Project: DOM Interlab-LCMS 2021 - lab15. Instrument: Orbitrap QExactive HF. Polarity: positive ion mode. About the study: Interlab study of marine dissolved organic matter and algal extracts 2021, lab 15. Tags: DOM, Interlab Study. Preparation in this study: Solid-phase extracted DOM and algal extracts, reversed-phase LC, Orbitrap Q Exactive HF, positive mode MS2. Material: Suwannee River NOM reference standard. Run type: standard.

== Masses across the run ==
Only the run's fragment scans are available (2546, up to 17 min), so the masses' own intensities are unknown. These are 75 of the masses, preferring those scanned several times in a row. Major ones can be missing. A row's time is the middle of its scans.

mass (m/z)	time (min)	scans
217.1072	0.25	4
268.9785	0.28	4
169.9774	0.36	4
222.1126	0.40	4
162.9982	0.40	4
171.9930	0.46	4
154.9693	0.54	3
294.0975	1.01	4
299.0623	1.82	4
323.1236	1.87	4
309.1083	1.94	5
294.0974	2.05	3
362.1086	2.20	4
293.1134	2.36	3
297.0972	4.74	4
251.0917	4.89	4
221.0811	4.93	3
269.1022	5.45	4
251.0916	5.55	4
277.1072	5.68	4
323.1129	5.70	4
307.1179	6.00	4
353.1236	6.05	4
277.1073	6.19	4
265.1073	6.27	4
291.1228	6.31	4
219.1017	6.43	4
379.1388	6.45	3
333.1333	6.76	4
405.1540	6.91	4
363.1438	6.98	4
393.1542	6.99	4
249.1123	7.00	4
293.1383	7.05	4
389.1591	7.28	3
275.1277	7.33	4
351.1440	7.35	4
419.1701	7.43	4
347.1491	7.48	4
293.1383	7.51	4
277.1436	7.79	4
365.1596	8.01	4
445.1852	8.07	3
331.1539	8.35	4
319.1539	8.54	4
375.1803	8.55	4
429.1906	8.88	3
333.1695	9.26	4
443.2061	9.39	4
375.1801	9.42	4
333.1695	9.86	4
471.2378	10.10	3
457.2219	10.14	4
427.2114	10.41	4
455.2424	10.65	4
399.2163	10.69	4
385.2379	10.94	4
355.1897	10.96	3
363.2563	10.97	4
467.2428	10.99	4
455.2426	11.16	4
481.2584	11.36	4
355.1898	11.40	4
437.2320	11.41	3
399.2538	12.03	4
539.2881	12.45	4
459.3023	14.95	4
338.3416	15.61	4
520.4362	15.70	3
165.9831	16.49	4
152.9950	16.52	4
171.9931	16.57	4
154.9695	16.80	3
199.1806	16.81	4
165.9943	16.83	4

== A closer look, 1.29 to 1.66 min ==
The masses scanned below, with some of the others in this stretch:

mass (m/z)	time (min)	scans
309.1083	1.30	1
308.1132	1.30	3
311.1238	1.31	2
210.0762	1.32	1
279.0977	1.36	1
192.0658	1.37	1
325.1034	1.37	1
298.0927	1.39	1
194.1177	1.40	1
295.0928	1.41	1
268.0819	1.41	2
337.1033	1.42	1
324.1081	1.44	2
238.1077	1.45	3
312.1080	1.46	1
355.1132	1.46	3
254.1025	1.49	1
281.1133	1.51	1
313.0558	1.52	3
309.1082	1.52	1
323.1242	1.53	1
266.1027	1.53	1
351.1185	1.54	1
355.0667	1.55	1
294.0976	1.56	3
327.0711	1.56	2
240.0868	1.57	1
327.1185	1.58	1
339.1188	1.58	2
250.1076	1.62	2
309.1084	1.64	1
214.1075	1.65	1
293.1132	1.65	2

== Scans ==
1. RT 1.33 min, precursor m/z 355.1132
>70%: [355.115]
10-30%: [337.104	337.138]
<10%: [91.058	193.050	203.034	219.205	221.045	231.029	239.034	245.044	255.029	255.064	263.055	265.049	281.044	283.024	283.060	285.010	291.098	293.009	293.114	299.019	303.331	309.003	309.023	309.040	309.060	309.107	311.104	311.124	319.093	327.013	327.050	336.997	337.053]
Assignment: Precursor loses H2O to 337.104, 2 H2O to 319.093, CO2 to 311.124, CH2O2 + H2O to 291.098. No formula scored well. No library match.

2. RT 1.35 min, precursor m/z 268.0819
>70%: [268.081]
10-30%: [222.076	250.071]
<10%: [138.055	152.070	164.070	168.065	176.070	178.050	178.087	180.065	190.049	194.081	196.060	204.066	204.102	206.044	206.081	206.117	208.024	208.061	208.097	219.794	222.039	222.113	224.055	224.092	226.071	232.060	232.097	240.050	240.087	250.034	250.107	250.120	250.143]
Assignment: Precursor loses CO to 240.087, CO2 to 224.092, CH2O2 to 222.076, CH2O2 + H2O to 204.066. No formula scored well. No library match.

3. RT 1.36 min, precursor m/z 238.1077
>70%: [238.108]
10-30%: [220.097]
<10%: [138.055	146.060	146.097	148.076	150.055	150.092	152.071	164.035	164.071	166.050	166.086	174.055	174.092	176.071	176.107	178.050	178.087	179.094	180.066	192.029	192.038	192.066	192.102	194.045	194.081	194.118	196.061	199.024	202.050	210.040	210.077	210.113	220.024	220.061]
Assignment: The ion is C12H16NO4+. Confidence 1.00.
Annotated peaks:
  m/z 238.108 precursor
  m/z 220.097 C12H14NO3+ (loss of H2O)
  m/z 210.113 C11H16NO3+ (loss of CO)
  m/z 210.077 C10H12NO4+ (loss of C2H4)
  m/z 196.061 C9H10NO4+ (loss of C3H6)
  m/z 194.118 C11H16NO2+ (loss of CO2)
  m/z 194.081 C10H12NO3+ (loss of C2H4O)
  m/z 194.045 C9H8NO4+ (loss of C3H8)
  m/z 192.102 C11H14NO2+ (loss of CH2O2)
  m/z 192.066 C10H10NO3+ (loss of C2H6O)
  m/z 180.066 C9H10NO3+ (loss of C3H6O)
  m/z 178.087 C10H12NO2+ (loss of C2H4O2)
  m/z 178.050 C9H8NO3+ (loss of C3H8O)
  m/z 176.107 C11H14NO+ (loss of CH2O3)
  m/z 176.071 C10H10NO2+ (loss of C2H6O2)
  m/z 174.092 C11H12NO+ (loss of CH2O2 + H2O)
  m/z 174.055 C10H8NO2+
  m/z 166.086 C9H12NO2+ (loss of C3H4O2)
  m/z 166.050 C8H8NO3+ (loss of C4H8O)
  m/z 164.071 C9H10NO2+ (loss of C3H6O2)
  m/z 164.035 C8H6NO3+ (loss of C4H10O)
  m/z 152.071 C8H10NO2+ (loss of C4H6O2)
  m/z 150.092 C9H12NO+ (loss of C3H4O3)
  m/z 150.055 C8H8NO2+ (loss of C4H8O2)
  m/z 148.076 C9H10NO+ (loss of C3H6O3)
  m/z 146.097 C10H12N+ (loss of C2H4O4)
  m/z 146.060 C9H8NO+ (loss of C3H8O3)
  m/z 138.055 C7H8NO2+ (loss of C5H8O2)

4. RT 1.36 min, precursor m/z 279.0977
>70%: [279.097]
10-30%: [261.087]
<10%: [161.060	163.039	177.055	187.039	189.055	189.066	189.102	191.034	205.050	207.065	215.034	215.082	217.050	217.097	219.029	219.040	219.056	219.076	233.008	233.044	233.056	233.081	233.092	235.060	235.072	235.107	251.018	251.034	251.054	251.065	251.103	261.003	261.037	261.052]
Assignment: Ion formula probably C13H15N2O5+. Confidence 0.81.
Annotated peaks:
  m/z 279.097 precursor
  m/z 261.087 C13H13N2O4+ (loss of H2O)
  m/z 235.072 C11H11N2O4+ (loss of C2H4O)
  m/z 233.056 C11H9N2O4+ (loss of C2H6O)
  m/z 233.044 C12H9O5+ (loss of CH6N2)
  m/z 219.076 C11H11N2O3+ (loss of C2H4O2)
  m/z 219.040 C10H7N2O4+ (loss of C3H8O)
  m/z 219.029 C11H7O5+ (loss of C2H8N2)
  m/z 217.050 C12H9O4+ (loss of CH6N2O)
  m/z 215.082 C12H11N2O2+ (loss of CH2O2 + H2O)
  m/z 207.065 C11H11O4+ (loss of C2H4N2O)
  m/z 205.050 C11H9O4+ (loss of C2H6N2O)
  m/z 191.034 C10H7O4+ (loss of C3H8N2O)
  m/z 189.102 C11H13N2O+ (loss of C2H2O4)
  m/z 189.066 C10H9N2O2+ (loss of C3H6O3)
  m/z 189.055 C11H9O3+ (loss of C2H6N2O2)
  m/z 187.039 C11H7O3+ (loss of C2H8N2O2)
  m/z 177.055 C10H9O3+ (loss of C3H6N2O2)
  m/z 163.039 C9H7O3+ (loss of C4H8N2O2)
  m/z 161.060 C10H9O2+ (loss of C3H6N2O3)

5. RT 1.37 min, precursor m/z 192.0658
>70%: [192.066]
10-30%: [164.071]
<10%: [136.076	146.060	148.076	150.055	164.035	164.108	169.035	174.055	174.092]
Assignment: The ion is C10H10NO3+. Confidence 1.00.
Annotated peaks:
  m/z 192.066 precursor
  m/z 174.055 C10H8NO2+ (loss of H2O)
  m/z 164.071 C9H10NO2+ (loss of CO)
  m/z 164.035 C8H6NO3+ (loss of C2H4)
  m/z 150.055 C8H8NO2+ (loss of C2H2O)
  m/z 148.076 C9H10NO+ (loss of CO2)
  m/z 146.060 C9H8NO+ (loss of CH2O2)
  m/z 136.076 C8H10NO+ (loss of C2O2)

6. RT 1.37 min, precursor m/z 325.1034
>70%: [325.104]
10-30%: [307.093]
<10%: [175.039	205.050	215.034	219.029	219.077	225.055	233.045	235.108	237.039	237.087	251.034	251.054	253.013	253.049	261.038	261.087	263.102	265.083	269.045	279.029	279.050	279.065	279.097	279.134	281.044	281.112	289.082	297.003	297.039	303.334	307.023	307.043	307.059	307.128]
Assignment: Precursor loses 2 H2O to 289.082, C2H4O2 to 265.083. No formula scored well. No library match.

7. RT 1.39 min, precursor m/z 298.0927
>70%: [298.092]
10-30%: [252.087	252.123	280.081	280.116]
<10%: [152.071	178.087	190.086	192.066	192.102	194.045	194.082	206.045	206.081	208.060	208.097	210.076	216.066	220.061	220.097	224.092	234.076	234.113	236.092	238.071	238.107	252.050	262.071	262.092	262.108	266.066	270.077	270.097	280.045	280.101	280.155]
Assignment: The ion is C13H16NO7+.

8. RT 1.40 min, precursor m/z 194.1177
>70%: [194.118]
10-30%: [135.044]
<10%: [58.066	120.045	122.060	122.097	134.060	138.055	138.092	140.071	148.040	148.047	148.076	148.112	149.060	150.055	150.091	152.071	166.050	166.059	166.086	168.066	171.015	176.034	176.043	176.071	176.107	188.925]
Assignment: Likely formula C11H15NO2 ([M+H]+, ion C11H16NO2+). Confidence 0.83.
Annotated peaks:
  m/z 194.118 precursor
  m/z 176.107 C11H14NO+ (loss of H2O)
  m/z 166.086 C9H12NO2+ (loss of C2H4)
  m/z 152.071 C8H10NO2+ (loss of C3H6)
  m/z 150.091 C9H12NO+ (loss of C2H4O)
  m/z 150.055 C8H8NO2+ (loss of C3H8)
  m/z 148.076 C9H10NO+ (loss of C2H6O)
  m/z 140.071 C7H10NO2+ (loss of C4H6)
  m/z 138.055 C7H8NO2+ (loss of C4H8)
  m/z 135.044 C8H7O2+ (loss of C3H9N)
  m/z 134.060 C8H8NO+ (loss of C3H8O)
  m/z 122.060 C7H8NO+ (loss of C4H8O)
  m/z 120.045 C7H6NO+ (loss of C4H10O)
  m/z 58.066 C3H8N+ (loss of C8H8O2)

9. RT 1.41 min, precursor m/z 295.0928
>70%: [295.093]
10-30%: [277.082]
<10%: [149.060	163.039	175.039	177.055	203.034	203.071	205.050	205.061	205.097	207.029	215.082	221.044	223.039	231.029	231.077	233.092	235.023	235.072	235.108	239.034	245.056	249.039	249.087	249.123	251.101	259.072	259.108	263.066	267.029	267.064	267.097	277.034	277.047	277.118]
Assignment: Ion formula probably C13H15N2O6+. Confidence 0.84.
Annotated peaks:
  m/z 295.093 precursor
  m/z 277.082 C13H13N2O5+ (loss of H2O)
  m/z 259.072 C13H11N2O4+ (loss of 2 H2O)
  m/z 235.072 C11H11N2O4+ (loss of C2H4O2)
  m/z 231.077 C12H11N2O3+ (loss of CH2O2 + H2O)
  m/z 231.029 C12H7O5+
  m/z 221.044 C11H9O5+ (loss of C2H6N2O)
  m/z 215.082 C12H11N2O2+ (loss of CH4O4)
  m/z 207.029 C10H7O5+ (loss of C3H8N2O)
  m/z 205.097 C11H13N2O2+ (loss of C2H2O4)
  m/z 205.061 C10H9N2O3+ (loss of C3H6O3)
  m/z 205.050 C11H9O4+ (loss of C2H6N2O2)
  m/z 203.071 C12H11O3+ (loss of CH4N2O3)
  m/z 203.034 C11H7O4+ (loss of C2H8N2O2)
  m/z 177.055 C10H9O3+ (loss of C3H6N2O3)
  m/z 175.039 C10H7O3+ (loss of C3H8N2O3)
  m/z 163.039 C9H7O3+ (loss of C4H8N2O3)
  m/z 149.060 C9H9O2+ (loss of C4H6N2O4)

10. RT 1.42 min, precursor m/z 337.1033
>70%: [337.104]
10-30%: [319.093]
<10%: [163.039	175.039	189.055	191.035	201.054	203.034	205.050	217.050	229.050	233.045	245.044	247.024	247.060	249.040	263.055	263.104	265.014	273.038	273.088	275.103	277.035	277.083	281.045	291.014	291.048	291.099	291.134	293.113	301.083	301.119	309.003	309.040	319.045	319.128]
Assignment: Precursor loses H2O to 319.093, 2 H2O to 301.083, CH2O2 to 291.099, CH2O2 + H2O to 273.088. No formula scored well. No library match.

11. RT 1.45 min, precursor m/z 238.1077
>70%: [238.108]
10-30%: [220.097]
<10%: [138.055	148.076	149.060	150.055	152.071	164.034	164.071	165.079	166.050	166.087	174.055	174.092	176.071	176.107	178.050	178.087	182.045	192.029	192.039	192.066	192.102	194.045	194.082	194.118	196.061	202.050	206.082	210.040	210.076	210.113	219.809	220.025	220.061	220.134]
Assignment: Likely formula C12H15NO4 ([M+H]+, ion C12H16NO4+). Confidence 0.81.
Annotated peaks:
  m/z 238.108 precursor
  m/z 220.097 C12H14NO3+ (loss of H2O)
  m/z 210.113 C11H16NO3+ (loss of CO)
  m/z 210.076 C10H12NO4+ (loss of C2H4)
  m/z 206.082 C11H12NO3+ (loss of CH4O)
  m/z 196.061 C9H10NO4+ (loss of C3H6)
  m/z 194.118 C11H16NO2+ (loss of CO2)
  m/z 194.082 C10H12NO3+ (loss of C2H4O)
  m/z 194.045 C9H8NO4+ (loss of C3H8)
  m/z 192.102 C11H14NO2+ (loss of CH2O2)
  m/z 192.066 C10H10NO3+ (loss of C2H6O)
  m/z 182.045 C8H8NO4+ (loss of C4H8)
  m/z 178.087 C10H12NO2+ (loss of C2H4O2)
  m/z 178.050 C9H8NO3+ (loss of C3H8O)
  m/z 176.107 C11H14NO+ (loss of CH2O3)
  m/z 176.071 C10H10NO2+ (loss of C2H6O2)
  m/z 174.092 C11H12NO+ (loss of CH2O2 + H2O)
  m/z 174.055 C10H8NO2+
  m/z 166.087 C9H12NO2+ (loss of C3H4O2)
  m/z 166.050 C8H8NO3+ (loss of C4H8O)
  m/z 164.071 C9H10NO2+ (loss of C3H6O2)
  m/z 164.034 C8H6NO3+ (loss of C4H10O)
  m/z 152.071 C8H10NO2+ (loss of C4H6O2)
  m/z 150.055 C8H8NO2+ (loss of C4H8O2)
  m/z 149.060 C9H9O2+ (loss of C3H7NO2)
  m/z 148.076 C9H10NO+ (loss of C3H6O3)
  m/z 138.055 C7H8NO2+ (loss of C5H8O2)

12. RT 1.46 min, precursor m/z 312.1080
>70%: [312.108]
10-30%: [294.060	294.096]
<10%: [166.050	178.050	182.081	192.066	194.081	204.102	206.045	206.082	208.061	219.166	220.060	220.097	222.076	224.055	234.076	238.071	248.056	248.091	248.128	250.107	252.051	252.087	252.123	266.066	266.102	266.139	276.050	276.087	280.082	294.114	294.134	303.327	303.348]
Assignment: Ion formula probably C14H18NO7+.

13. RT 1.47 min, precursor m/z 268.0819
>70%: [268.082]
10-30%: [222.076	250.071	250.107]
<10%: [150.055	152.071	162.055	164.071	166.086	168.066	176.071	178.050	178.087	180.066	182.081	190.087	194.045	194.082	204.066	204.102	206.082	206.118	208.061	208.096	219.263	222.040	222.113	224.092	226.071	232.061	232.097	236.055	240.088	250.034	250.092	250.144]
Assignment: The ion is C12H14NO6+. May be an in-source fragment. Confidence 1.00.
Annotated peaks:
  m/z 268.082 precursor
  m/z 240.088 C11H14NO5+ (loss of CO)
  m/z 232.061 C12H10NO4+ (loss of 2 H2O)
  m/z 226.071 C10H12NO5+ (loss of C2H2O)
  m/z 224.092 C11H14NO4+ (loss of CO2)
  m/z 222.076 C11H12NO4+ (loss of CH2O2)
  m/z 208.061 C10H10NO4+ (loss of C2H4O2)
  m/z 206.082 C11H12NO3+ (loss of CH2O3)
  m/z 204.066 C11H10NO3+ (loss of CH2O2 + H2O)
  m/z 194.082 C10H12NO3+ (loss of C2H2O3)
  m/z 194.045 C9H8NO4+ (loss of C3H6O2)
  m/z 190.087 C11H12NO2+ (loss of CH2O4)
  m/z 182.081 C9H12NO3+ (loss of C3H2O3)
  m/z 180.066 C9H10NO3+ (loss of C3H4O3)
  m/z 178.087 C10H12NO2+ (loss of C2H2O4)
  m/z 178.050 C9H8NO3+ (loss of C3H6O3)
  m/z 176.071 C10H10NO2+ (loss of C2H4O4)
  m/z 168.066 C8H10NO3+ (loss of C4H4O3)
  m/z 166.086 C9H12NO2+ (loss of C3H2O4)
  m/z 164.071 C9H10NO2+ (loss of C3H4O4)
  m/z 162.055 C9H8NO2+ (loss of C3H6O4)
  m/z 152.071 C8H10NO2+ (loss of C4H4O4)
  m/z 150.055 C8H8NO2+ (loss of C4H6O4)

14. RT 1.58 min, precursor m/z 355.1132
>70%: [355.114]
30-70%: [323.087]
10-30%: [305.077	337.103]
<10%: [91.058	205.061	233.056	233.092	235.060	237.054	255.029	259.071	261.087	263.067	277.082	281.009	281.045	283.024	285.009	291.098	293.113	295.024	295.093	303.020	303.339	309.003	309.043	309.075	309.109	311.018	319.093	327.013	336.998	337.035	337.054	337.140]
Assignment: Precursor loses H2O to 337.103, CH4O to 323.087. No formula scored well. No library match.

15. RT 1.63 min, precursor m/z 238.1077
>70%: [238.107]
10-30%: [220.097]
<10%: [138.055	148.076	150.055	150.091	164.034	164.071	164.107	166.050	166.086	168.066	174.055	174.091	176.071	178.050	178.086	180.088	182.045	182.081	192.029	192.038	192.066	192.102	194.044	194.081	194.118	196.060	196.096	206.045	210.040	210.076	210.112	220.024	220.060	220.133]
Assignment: The ion is C12H16NO4+. Confidence 0.97.
Annotated peaks:
  m/z 238.107 precursor
  m/z 220.097 C12H14NO3+ (loss of H2O)
  m/z 210.112 C11H16NO3+ (loss of CO)
  m/z 210.076 C10H12NO4+ (loss of C2H4)
  m/z 194.118 C11H16NO2+ (loss of CO2)
  m/z 192.102 C11H14NO2+ (loss of CH2O2)
  m/z 192.066 C10H10NO3+ (loss of C2H6O)
  m/z 182.081 C9H12NO3+ (loss of C3H4O)
  m/z 182.045 C8H8NO4+ (loss of C4H8)
  m/z 178.086 C10H12NO2+ (loss of C2H4O2)
  m/z 178.050 C9H8NO3+ (loss of C3H8O)
  m/z 176.071 C10H10NO2+ (loss of C2H6O2)
  m/z 174.091 C11H12NO+ (loss of CH2O2 + H2O)
  m/z 174.055 C10H8NO2+
  m/z 168.066 C8H10NO3+ (loss of C4H6O)
  m/z 166.086 C9H12NO2+ (loss of C3H4O2)
  m/z 166.050 C8H8NO3+ (loss of C4H8O)
  m/z 164.071 C9H10NO2+ (loss of C3H6O2)
  m/z 164.034 C8H6NO3+ (loss of C4H10O)
  m/z 150.091 C9H12NO+ (loss of C3H4O3)
  m/z 150.055 C8H8NO2+ (loss of C4H8O2)
  m/z 148.076 C9H10NO+ (loss of C3H6O3)
  m/z 138.055 C7H8NO2+ (loss of C5H8O2)

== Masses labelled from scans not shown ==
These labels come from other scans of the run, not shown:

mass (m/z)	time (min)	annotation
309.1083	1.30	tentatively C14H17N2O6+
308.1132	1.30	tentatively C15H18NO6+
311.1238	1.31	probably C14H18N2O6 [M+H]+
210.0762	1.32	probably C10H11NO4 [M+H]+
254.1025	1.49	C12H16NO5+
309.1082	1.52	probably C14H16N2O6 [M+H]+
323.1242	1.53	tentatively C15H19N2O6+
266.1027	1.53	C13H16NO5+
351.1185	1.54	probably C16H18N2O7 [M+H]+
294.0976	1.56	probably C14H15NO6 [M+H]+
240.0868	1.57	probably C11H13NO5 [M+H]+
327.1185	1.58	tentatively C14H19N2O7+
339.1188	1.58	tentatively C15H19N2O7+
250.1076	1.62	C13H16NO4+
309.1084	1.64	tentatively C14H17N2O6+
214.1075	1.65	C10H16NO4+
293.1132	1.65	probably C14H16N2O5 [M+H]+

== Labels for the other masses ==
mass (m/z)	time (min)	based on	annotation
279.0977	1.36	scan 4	tentatively C13H15N2O5+
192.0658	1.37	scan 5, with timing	probably [M+H-H2O]+ of the molecule that gives 210.0762 (C10H11NO4)
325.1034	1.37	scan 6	unlabelled
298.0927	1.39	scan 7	probably C13H16NO7+
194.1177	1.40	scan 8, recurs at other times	probably C11H15NO2 [M+H]+ (perhaps background, or a peak's tail)
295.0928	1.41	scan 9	tentatively C13H15N2O6+
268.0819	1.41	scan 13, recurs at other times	C12H14NO6+ (perhaps background, or a peak's tail)
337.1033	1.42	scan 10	unlabelled
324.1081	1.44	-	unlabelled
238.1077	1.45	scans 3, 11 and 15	probably C12H15NO4 [M+H]+
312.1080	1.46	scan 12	tentatively C14H18NO7+
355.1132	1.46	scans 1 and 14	unlabelled
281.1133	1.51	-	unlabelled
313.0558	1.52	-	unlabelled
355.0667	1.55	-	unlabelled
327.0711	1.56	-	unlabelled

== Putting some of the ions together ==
- At 1.32 min, 2 masses probably come from one molecule, C10H11NO4: 210.0762 [M+H]+ and 192.0658 [M+H-H2O]+.